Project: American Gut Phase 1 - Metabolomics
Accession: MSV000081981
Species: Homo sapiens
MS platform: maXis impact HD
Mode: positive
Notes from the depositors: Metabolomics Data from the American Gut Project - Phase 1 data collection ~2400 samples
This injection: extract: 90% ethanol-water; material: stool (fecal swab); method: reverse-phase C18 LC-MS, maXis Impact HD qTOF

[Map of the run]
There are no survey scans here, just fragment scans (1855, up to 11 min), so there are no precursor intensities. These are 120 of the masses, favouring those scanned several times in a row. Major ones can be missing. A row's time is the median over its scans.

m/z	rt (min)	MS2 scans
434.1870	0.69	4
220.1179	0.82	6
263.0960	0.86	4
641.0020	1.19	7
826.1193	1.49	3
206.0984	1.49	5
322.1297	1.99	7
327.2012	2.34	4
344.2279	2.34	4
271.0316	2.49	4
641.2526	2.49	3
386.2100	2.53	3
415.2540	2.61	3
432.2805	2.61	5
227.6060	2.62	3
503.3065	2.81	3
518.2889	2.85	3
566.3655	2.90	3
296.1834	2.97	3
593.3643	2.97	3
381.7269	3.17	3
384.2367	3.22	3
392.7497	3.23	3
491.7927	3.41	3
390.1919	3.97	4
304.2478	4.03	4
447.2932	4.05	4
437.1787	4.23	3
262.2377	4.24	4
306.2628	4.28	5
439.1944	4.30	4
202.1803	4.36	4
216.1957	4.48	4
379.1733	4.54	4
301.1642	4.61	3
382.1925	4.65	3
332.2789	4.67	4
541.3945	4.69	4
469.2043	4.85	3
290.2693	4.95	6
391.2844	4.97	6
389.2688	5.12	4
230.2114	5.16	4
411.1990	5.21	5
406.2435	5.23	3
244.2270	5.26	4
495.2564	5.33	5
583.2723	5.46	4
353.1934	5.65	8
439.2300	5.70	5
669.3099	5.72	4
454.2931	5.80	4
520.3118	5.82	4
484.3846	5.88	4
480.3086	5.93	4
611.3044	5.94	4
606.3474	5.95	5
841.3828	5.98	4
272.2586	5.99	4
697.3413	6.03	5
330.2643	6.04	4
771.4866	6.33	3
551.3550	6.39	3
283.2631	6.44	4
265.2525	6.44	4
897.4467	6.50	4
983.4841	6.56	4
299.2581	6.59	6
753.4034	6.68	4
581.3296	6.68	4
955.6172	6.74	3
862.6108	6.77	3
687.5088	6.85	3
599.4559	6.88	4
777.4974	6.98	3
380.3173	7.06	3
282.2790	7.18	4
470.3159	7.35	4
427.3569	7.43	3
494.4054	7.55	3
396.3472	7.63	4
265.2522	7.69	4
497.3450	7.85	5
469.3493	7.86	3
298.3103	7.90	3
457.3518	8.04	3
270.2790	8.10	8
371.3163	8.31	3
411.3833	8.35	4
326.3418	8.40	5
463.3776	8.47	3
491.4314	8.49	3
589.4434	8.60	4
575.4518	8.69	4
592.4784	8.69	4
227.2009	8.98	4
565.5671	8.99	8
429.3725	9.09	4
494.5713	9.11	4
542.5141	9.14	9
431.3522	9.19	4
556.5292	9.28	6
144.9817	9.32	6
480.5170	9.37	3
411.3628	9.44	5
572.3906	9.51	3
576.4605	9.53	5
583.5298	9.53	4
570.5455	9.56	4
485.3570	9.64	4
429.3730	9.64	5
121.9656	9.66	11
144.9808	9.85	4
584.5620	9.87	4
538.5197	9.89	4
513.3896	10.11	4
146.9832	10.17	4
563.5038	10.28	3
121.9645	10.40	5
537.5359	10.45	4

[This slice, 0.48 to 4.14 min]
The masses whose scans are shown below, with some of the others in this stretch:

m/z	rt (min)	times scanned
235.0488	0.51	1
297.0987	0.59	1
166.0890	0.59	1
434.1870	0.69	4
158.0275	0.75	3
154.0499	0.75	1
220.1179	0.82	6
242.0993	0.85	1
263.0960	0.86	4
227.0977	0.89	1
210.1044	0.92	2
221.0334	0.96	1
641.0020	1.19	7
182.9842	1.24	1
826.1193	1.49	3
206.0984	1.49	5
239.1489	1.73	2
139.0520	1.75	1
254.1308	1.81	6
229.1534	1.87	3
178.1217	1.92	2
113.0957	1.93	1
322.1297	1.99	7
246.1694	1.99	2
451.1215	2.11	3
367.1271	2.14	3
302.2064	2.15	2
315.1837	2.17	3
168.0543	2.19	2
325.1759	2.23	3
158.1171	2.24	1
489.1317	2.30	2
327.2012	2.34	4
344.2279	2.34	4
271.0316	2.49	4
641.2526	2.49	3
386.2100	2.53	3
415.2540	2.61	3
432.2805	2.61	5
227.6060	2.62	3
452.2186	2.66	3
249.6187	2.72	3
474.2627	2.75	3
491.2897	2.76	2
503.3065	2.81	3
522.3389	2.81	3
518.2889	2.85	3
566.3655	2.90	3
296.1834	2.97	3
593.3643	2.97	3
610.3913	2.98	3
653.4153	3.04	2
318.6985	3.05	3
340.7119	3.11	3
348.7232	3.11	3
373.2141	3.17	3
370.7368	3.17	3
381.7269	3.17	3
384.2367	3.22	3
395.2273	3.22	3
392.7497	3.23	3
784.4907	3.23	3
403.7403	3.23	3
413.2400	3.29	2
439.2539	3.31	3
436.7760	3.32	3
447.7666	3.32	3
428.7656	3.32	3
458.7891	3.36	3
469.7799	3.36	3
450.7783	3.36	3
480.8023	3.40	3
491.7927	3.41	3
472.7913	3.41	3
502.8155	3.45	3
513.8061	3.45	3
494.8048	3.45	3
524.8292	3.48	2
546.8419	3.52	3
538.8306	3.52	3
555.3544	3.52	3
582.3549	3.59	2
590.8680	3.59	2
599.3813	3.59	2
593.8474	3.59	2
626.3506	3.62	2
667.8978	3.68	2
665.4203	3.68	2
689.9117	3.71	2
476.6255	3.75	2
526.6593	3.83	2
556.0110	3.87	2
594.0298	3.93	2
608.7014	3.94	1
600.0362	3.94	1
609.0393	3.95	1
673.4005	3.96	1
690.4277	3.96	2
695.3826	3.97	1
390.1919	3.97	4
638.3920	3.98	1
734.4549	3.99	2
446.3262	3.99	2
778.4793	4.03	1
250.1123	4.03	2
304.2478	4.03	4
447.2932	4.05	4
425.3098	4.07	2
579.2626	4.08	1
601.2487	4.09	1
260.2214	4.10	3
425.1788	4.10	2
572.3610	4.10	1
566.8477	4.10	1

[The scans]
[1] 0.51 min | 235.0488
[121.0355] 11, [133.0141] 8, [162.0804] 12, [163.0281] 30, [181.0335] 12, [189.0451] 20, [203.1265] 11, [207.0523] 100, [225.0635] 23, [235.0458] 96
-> Reads as metal adduct ion. This scan alone may not settle the call.

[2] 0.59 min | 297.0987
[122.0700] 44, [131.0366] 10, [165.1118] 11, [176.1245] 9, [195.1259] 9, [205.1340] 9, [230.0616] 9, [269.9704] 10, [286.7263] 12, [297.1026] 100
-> No formula scored well. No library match.

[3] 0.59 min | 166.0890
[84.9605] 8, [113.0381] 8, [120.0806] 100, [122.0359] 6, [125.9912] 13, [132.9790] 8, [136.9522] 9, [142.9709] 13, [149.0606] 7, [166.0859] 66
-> Ion formula C9H12NO2+; adduct and structure open.
Peaks: 113.0381: C9H5+ (loss of 2 H2O + NH3); 120.0806: C8H10N+ (loss of CH2O2); 166.0859: C9H12NO2+ precursor
Chance of each structure: Cinnamic acid, O=C(O)C=Cc1ccccc1 as [M+NH4]+ 23%; Phenylalanine, NC(Cc1ccccc1)C(=O)O as [M+H]+ 4%; none of these 73%

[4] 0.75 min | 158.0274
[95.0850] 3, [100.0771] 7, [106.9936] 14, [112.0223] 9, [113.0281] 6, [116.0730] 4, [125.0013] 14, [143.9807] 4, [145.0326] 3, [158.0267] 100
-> Losses from the precursor: CH2O2 to 112.0223. No formula scored well. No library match.

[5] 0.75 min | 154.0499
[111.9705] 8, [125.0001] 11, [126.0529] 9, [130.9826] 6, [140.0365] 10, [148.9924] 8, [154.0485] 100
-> Best ion formula, uncertain: C7H8NO3+.

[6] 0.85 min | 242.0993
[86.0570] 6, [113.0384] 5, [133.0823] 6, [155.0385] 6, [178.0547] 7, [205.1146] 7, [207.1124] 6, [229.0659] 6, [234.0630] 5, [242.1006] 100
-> Ion formula C9H17NNaO5+; adduct and structure open. Another ion of the same compound would help confirm this.

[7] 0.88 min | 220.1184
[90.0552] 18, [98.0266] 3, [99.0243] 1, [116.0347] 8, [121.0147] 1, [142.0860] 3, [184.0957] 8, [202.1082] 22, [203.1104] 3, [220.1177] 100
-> Ion formula C9H18NO5+; adduct and structure open. Likely class: Organooxygen compounds. This scan alone may not settle the call.
Peaks: 90.0552: C3H8NO2+ (loss of C6H10O3); 116.0347: C4H6NO3+ (loss of C5H12O2); 142.0860: C7H12NO2+ (loss of C2H6O3); 184.0957: C9H14NO3+ (loss of 2 H2O); 220.1177: C9H18NO5+ precursor

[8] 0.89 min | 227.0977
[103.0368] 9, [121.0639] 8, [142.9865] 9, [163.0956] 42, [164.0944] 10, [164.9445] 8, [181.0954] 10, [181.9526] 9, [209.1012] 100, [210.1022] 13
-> No formula scored well. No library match.

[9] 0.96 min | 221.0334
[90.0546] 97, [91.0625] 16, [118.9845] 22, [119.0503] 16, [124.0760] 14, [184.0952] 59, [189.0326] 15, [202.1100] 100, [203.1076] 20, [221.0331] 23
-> Fragments with one fitting formula: 90.0546 C3H8NO2+. No formula scored well. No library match.

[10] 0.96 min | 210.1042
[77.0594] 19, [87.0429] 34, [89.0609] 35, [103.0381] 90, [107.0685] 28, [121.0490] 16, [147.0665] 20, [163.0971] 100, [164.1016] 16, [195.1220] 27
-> No formula scored well. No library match.

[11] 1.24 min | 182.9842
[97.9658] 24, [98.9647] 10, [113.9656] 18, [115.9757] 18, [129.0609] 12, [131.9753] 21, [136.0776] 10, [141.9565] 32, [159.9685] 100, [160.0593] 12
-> Reads as inorganic or metal-containing ion.

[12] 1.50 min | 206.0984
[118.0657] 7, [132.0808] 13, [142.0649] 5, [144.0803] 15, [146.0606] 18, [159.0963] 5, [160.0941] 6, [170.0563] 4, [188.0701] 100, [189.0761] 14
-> Fragments with one fitting formula: 144.0803 C10H10N+, 132.0808 C9H10N+. No formula scored well. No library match.

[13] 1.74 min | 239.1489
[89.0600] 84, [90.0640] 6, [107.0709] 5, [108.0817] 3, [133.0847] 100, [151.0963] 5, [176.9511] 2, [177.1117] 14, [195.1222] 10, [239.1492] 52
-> Ion formula C10H23O6+; adduct and structure open. This scan alone may not settle the call.

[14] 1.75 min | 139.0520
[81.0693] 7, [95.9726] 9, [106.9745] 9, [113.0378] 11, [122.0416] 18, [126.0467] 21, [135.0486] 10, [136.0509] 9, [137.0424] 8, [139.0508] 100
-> Fragments with one fitting formula: 113.0378 C9H5+. No formula scored well. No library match.

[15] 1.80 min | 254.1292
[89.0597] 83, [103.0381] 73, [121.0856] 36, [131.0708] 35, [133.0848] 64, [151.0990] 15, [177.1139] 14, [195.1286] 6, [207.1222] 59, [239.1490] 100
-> No formula scored well. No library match.

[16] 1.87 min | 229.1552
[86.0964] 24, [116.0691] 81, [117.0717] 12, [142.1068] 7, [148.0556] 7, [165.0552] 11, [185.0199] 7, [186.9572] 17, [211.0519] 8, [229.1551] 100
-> Ion formula C11H21N2O3+; adduct and structure open. This scan alone may not settle the call.

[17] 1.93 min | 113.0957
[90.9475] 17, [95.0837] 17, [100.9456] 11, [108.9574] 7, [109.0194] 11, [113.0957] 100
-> Best ion formula, uncertain: C7H13O+. This scan alone may not settle the call.

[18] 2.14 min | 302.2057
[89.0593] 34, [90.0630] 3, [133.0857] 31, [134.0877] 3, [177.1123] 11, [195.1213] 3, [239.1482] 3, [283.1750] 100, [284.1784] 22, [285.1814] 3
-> Probably not a sample metabolite as such: magnesium adduct ion, MgC16H31O2Na+.

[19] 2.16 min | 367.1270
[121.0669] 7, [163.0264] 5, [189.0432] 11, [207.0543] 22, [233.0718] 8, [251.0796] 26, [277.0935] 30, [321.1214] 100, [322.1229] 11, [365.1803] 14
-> Best ion formula, uncertain: C20H19N2O5+. This scan alone may not settle the call.

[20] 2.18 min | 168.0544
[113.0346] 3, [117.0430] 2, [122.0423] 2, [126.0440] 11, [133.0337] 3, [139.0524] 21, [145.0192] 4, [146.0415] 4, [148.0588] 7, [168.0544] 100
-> Losses from the precursor: C2H2O to 126.0440. Fragments with one fitting formula: 113.0346 C4H5N2O2+. No formula scored well. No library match.

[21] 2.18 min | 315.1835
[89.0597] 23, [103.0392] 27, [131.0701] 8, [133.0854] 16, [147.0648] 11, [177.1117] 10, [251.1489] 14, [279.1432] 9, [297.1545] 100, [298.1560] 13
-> Probably not a sample metabolite as such: magnesium adduct ion, MgC15H31O3S+.

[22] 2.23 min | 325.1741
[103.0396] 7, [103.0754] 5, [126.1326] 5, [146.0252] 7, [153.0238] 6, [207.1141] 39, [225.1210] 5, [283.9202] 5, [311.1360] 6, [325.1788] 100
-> Fragments with one fitting formula: 103.0754 C5H11O2+. No formula scored well. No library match.

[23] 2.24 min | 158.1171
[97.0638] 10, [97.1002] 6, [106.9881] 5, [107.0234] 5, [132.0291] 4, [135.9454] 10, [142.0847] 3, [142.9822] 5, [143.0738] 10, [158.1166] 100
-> Ion formula C8H16NO2+; adduct and structure open. This scan alone may not settle the call.

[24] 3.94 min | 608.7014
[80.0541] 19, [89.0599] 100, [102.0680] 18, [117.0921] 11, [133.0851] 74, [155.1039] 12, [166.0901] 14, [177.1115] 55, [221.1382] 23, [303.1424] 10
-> Fragments with one fitting formula: 89.0599 C4H9O2+. No formula scored well. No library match.

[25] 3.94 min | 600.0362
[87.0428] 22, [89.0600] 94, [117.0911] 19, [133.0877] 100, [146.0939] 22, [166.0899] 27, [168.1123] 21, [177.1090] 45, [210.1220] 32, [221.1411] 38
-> Fragments with one fitting formula: 168.1123 C8H14N3O+, 117.0911 C6H13O2+, 89.0600 C4H9O2+. No formula scored well. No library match.

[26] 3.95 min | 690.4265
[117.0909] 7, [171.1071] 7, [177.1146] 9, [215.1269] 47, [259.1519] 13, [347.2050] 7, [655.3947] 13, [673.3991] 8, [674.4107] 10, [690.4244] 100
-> Ion C31H64NO15+, likely [M+NH4]+ of C31H60O15; structure open. This scan alone may not settle the call.
Peaks: 117.0909: C6H13O2+; 177.1146: C11H15NO+•; 215.1269: C11H19O4+; 347.2050: C17H31O7+; 673.3991: C31H61O15+ (loss of NH3); 690.4244: C31H64NO15+ precursor
Chance of each structure for C31H60O15 [M+NH4]+: O=C(O)CCCCCCCC(=O)OCCOCCOCCOCCOCCOCCOCCOCCOCCOCCOCCO (in silico) 16%; none of these 84%

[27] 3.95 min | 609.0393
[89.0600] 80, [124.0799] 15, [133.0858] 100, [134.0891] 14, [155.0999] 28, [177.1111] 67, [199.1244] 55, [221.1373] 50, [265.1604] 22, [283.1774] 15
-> Fragments with one fitting formula: 133.0858 C6H13O3+, 89.0600 C4H9O2+. No formula scored well. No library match.

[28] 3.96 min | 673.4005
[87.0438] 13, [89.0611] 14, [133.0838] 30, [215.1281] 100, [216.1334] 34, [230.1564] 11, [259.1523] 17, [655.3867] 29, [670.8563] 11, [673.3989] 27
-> Comes out with scan 26, and together they fit one molecule, C31H60O15, as [M+NH4]+ there and [M+H]+ here. The ion is then C31H61O15+.
Peaks: 87.0438: C4H7O2+; 215.1281: C11H19O4+; 655.3867: C31H59O14+ (loss of H2O); 673.3989: C31H61O15+ precursor

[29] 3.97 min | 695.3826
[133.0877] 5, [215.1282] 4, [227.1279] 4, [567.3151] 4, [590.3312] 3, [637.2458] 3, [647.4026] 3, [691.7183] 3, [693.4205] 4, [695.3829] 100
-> Appears at about the same time as scan 26, and together they fit one molecule, C31H60O15, as [M+NH4]+ there and [M+Na]+ here. That would make the ion C31H60NaO15+.

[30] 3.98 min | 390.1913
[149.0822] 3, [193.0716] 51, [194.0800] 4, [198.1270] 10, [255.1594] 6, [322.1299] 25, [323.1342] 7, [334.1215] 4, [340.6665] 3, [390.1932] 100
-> [M+H]+ of C22H23N5O2; a weak lead is Roquefortine C, C=CC(C)(C)C12CC3C(O)=NC(=Cc4cnc[nH]4)C(=O)N3C1Nc1ccccc12 or something close to it. Likely class: Indoles and derivatives.
Peaks: 149.0822: C7H9N4+; 193.0716: C8H9N4O2+ (loss of C14H15N); 198.1270: C14H16N+ (loss of C8H8N4O2); 255.1594: C15H19N4+ (loss of C7H5NO2); 322.1299: C17H16N5O2+ (loss of C5H8); 390.1932: C22H24N5O2+ precursor
Chance of each structure for C22H23N5O2 [M+H]+: Roquefortine C, C=CC(C)(C)C12CC3C(O)=NC(=Cc4cnc[nH]4)C(=O)N3C1Nc1ccccc12 43%; none of these 57%

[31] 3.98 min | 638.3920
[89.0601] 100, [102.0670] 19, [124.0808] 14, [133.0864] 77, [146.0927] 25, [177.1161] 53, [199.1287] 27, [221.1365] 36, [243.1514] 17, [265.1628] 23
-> Fragments with one fitting formula: 89.0601 C4H9O2+. No formula scored well. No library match.

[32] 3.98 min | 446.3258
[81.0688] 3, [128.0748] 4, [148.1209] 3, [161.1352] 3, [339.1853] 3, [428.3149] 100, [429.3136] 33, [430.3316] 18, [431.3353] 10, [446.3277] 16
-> Ion formula C27H44NO4+; adduct and structure open. This scan alone may not settle the call.
Peaks: 428.3149: C27H42NO3+ (loss of H2O); 446.3277: C27H44NO4+ precursor

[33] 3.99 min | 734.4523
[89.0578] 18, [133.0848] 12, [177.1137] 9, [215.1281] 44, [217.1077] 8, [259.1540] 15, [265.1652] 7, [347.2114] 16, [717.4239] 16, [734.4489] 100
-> Ion C33H68NO16+, likely [M+NH4]+ of C33H64O16; structure open. This scan alone may not settle the call.
Peaks: 133.0848: C6H13O3+; 177.1137: C11H15NO+•; 215.1281: C11H19O4+; 217.1077: C10H17O5+; 259.1540: C13H23O5+; 265.1652: C12H25O6+; 717.4239: C33H65O16+ (loss of NH3); 734.4489: C33H68NO16+ precursor
Chance of each structure for C33H64O16 [M+NH4]+: O=C(O)CCCCCCCC(=O)OCCOCCOCCOCCOCCOCCOCCOCCOCCOCCOCCOCCO (in silico) 16%; none of these 84%

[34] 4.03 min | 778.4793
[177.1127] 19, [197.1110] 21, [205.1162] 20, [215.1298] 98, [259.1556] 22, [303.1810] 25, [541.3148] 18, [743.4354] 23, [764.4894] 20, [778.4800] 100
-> Ion formula C35H72NO17+; adduct and structure open. This scan alone may not settle the call.

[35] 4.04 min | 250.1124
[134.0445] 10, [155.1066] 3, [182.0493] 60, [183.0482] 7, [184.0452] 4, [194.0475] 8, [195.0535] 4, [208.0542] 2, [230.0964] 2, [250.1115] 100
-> Best ion formula, uncertain: C11H16N5S+. May be an in-source fragment.
Peaks: 182.0493: C6H8N5S+ (loss of C5H8); 250.1115: C11H16N5S+ precursor

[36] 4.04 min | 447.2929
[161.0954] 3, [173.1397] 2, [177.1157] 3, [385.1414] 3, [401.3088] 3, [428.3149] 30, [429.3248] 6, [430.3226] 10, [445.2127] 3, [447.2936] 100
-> Best ion formula, uncertain: C21H44NaO8+. Another ion of the same compound would help confirm this.

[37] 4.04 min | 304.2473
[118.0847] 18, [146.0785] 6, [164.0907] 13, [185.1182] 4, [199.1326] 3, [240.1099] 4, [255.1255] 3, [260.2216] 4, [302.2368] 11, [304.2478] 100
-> Best ion formula, uncertain: C16H34NO4+. This scan alone may not settle the call.

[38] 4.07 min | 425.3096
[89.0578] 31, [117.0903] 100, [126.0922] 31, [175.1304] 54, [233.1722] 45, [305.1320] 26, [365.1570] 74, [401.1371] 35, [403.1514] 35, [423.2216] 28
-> Best ion formula, uncertain: C21H45O8+. This scan alone may not settle the call.

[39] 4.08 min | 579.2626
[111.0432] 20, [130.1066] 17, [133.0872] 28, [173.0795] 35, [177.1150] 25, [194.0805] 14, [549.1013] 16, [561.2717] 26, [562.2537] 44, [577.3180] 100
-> Best ion formula, uncertain: C26H43O14+. This scan alone may not settle the call. Much of the strong signal is not assigned to this ion.

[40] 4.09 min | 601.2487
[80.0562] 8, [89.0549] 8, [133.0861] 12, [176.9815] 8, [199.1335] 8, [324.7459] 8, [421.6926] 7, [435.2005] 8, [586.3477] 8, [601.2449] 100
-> Best ion formula, uncertain: C26H42NaO14+. Another ion of the same compound would help confirm this.

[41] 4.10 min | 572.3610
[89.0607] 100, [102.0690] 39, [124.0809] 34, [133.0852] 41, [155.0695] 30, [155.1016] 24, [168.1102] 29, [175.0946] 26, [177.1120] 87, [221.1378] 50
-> Best ion formula, uncertain: C26H54NO12+. This scan alone may not settle the call.

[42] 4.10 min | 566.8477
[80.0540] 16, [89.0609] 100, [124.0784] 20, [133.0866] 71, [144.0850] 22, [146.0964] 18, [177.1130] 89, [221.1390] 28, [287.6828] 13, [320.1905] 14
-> Fragments with one fitting formula: 146.0964 C10H12N+. No formula scored well. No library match.

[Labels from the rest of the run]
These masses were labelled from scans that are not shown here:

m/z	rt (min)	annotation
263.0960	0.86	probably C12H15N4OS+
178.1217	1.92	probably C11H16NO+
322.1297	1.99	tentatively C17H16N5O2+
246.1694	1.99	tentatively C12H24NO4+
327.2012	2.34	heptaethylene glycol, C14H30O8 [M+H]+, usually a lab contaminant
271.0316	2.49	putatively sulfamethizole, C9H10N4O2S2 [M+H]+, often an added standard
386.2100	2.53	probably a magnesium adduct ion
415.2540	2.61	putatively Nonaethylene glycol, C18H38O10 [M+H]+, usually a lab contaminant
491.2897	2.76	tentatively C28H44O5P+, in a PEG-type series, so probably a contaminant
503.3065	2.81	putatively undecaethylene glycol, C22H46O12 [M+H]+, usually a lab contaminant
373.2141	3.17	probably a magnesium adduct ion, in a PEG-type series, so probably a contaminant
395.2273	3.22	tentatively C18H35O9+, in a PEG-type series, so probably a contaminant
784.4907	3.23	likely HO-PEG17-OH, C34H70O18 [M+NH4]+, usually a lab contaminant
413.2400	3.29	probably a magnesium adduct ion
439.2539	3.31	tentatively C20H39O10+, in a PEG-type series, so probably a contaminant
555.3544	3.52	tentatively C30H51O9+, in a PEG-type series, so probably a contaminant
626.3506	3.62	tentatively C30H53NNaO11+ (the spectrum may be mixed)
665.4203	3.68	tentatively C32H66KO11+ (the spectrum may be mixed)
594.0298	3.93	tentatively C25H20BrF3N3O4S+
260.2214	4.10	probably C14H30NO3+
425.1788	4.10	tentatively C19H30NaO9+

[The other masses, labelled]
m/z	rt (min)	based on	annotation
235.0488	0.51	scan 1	probably a metal adduct ion
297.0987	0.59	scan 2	unlabelled
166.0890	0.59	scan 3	C9H12NO2+
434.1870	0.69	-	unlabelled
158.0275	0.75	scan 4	unlabelled
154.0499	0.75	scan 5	tentatively C7H8NO3+
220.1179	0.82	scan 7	probably C9H18NO5+
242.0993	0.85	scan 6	probably C9H17NNaO5+
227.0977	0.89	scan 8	unlabelled
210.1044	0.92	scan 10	unlabelled
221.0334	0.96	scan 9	unlabelled
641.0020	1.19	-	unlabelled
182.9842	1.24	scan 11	probably an inorganic or metal-containing ion
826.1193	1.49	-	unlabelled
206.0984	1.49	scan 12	unlabelled
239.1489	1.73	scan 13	probably C10H23O6+
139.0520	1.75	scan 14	unlabelled
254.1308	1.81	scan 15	unlabelled
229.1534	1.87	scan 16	probably C11H21N2O3+
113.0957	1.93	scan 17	tentatively C7H13O+
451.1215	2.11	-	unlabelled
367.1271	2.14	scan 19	tentatively C20H19N2O5+
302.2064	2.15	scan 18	probably a magnesium adduct ion
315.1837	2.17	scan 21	probably a magnesium adduct ion, in a PEG-type series, so probably a contaminant
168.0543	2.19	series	probably a PEG-type polymer or detergent, one of a series 44.026 Da apart in neutral mass
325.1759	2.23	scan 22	unlabelled
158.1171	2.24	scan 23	probably C8H16NO2+
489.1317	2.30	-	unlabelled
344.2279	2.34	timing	probably [M+NH4]+ of the molecule that gives 327.2012 (heptaethylene glycol), usually a lab contaminant
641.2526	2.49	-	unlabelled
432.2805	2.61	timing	probably [M+NH4]+ of the molecule that gives 415.2540 (putatively Nonaethylene glycol), usually a lab contaminant
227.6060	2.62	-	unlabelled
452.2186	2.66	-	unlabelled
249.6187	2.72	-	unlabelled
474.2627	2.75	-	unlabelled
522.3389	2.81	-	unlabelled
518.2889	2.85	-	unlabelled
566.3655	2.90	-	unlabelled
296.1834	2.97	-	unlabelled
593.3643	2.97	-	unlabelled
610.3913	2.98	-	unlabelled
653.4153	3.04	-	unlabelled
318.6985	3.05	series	probably a PEG-type polymer or detergent, one of a series 44.026 Da apart in neutral mass
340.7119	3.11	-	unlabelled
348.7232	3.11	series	probably a PEG-type polymer or detergent, one of a series 44.026 Da apart in neutral mass
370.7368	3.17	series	probably a PEG-type polymer or detergent, one of a series 44.026 Da apart in neutral mass
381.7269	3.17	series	probably a PEG-type polymer or detergent, one of a series 44.026 Da apart in neutral mass
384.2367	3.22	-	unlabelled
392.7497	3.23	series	probably a PEG-type polymer or detergent, one of a series 44.026 Da apart in neutral mass
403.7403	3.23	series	probably a PEG-type polymer or detergent, one of a series 44.026 Da apart in neutral mass
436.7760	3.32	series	probably a PEG-type polymer or detergent, one of a series 44.026 Da apart in neutral mass
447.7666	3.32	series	probably a PEG-type polymer or detergent, one of a series 44.026 Da apart in neutral mass
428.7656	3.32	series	probably a PEG-type polymer or detergent, one of a series 44.026 Da apart in neutral mass
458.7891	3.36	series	probably a PEG-type polymer or detergent, one of a series 44.026 Da apart in neutral mass
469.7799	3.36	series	probably a PEG-type polymer or detergent, one of a series 44.026 Da apart in neutral mass
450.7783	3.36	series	probably a PEG-type polymer or detergent, one of a series 44.026 Da apart in neutral mass
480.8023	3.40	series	probably a PEG-type polymer or detergent, one of a series 44.026 Da apart in neutral mass
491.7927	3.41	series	probably a PEG-type polymer or detergent, one of a series 44.026 Da apart in neutral mass
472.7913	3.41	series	probably a PEG-type polymer or detergent, one of a series 44.026 Da apart in neutral mass
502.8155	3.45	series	probably a PEG-type polymer or detergent, one of a series 44.026 Da apart in neutral mass
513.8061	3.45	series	probably a PEG-type polymer or detergent, one of a series 44.026 Da apart in neutral mass
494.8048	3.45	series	probably a PEG-type polymer or detergent, one of a series 44.026 Da apart in neutral mass
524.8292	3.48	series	probably a PEG-type polymer or detergent, one of a series 44.026 Da apart in neutral mass
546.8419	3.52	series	probably a PEG-type polymer or detergent, one of a series 44.026 Da apart in neutral mass
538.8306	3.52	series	probably a PEG-type polymer or detergent, one of a series 44.026 Da apart in neutral mass
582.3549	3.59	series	probably a PEG-type polymer or detergent, one of a series 44.026 Da apart in neutral mass
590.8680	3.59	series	probably a PEG-type polymer or detergent, one of a series 44.026 Da apart in neutral mass
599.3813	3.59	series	probably a PEG-type polymer or detergent, one of a series 44.026 Da apart in neutral mass
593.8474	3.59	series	probably a PEG-type polymer or detergent, one of a series 44.026 Da apart in neutral mass
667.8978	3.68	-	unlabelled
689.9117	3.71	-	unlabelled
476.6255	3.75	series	probably a PEG-type polymer or detergent, one of a series 44.026 Da apart in neutral mass
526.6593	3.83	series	probably a PEG-type polymer or detergent, one of a series 44.026 Da apart in neutral mass
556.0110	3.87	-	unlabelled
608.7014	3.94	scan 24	unlabelled
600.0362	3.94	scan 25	unlabelled
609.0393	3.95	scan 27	unlabelled
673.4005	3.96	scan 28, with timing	probably [M+H]+ of the molecule that gives 690.4277 (C31H60O15)
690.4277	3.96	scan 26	probably C31H60O15 [M+NH4]+
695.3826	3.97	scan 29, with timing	probably [M+Na]+ of the molecule that gives 690.4277 (C31H60O15)
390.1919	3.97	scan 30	tentatively Roquefortine C or an isomer, C22H23N5O2 [M+H]+
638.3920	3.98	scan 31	unlabelled
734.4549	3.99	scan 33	probably C33H64O16 [M+NH4]+
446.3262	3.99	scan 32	probably C27H44NO4+
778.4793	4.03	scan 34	probably C35H72NO17+
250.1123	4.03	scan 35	tentatively C11H16N5S+
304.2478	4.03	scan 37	tentatively C16H34NO4+
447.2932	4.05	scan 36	tentatively C21H44NaO8+
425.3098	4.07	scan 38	tentatively C21H45O8+
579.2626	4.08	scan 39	tentatively C26H43O14+ (the spectrum may be mixed)
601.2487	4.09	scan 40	tentatively C26H42NaO14+
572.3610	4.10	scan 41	tentatively C26H54NO12+
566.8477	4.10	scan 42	unlabelled

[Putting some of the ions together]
- At 2.34 min, 2 masses probably come from one molecule, heptaethylene glycol (C14H30O8), usually a lab contaminant: 327.2012 [M+H]+ and 344.2279 [M+NH4]+.
- At 2.61 min, 2 masses probably come from one molecule, putatively Nonaethylene glycol (C18H38O10), usually a lab contaminant: 415.2540 [M+H]+ and 432.2805 [M+NH4]+.
- At 3.96 min, 3 masses probably come from one molecule, C31H60O15: 690.4277 [M+NH4]+, 673.4005 [M+H]+ and 695.3826 [M+Na]+.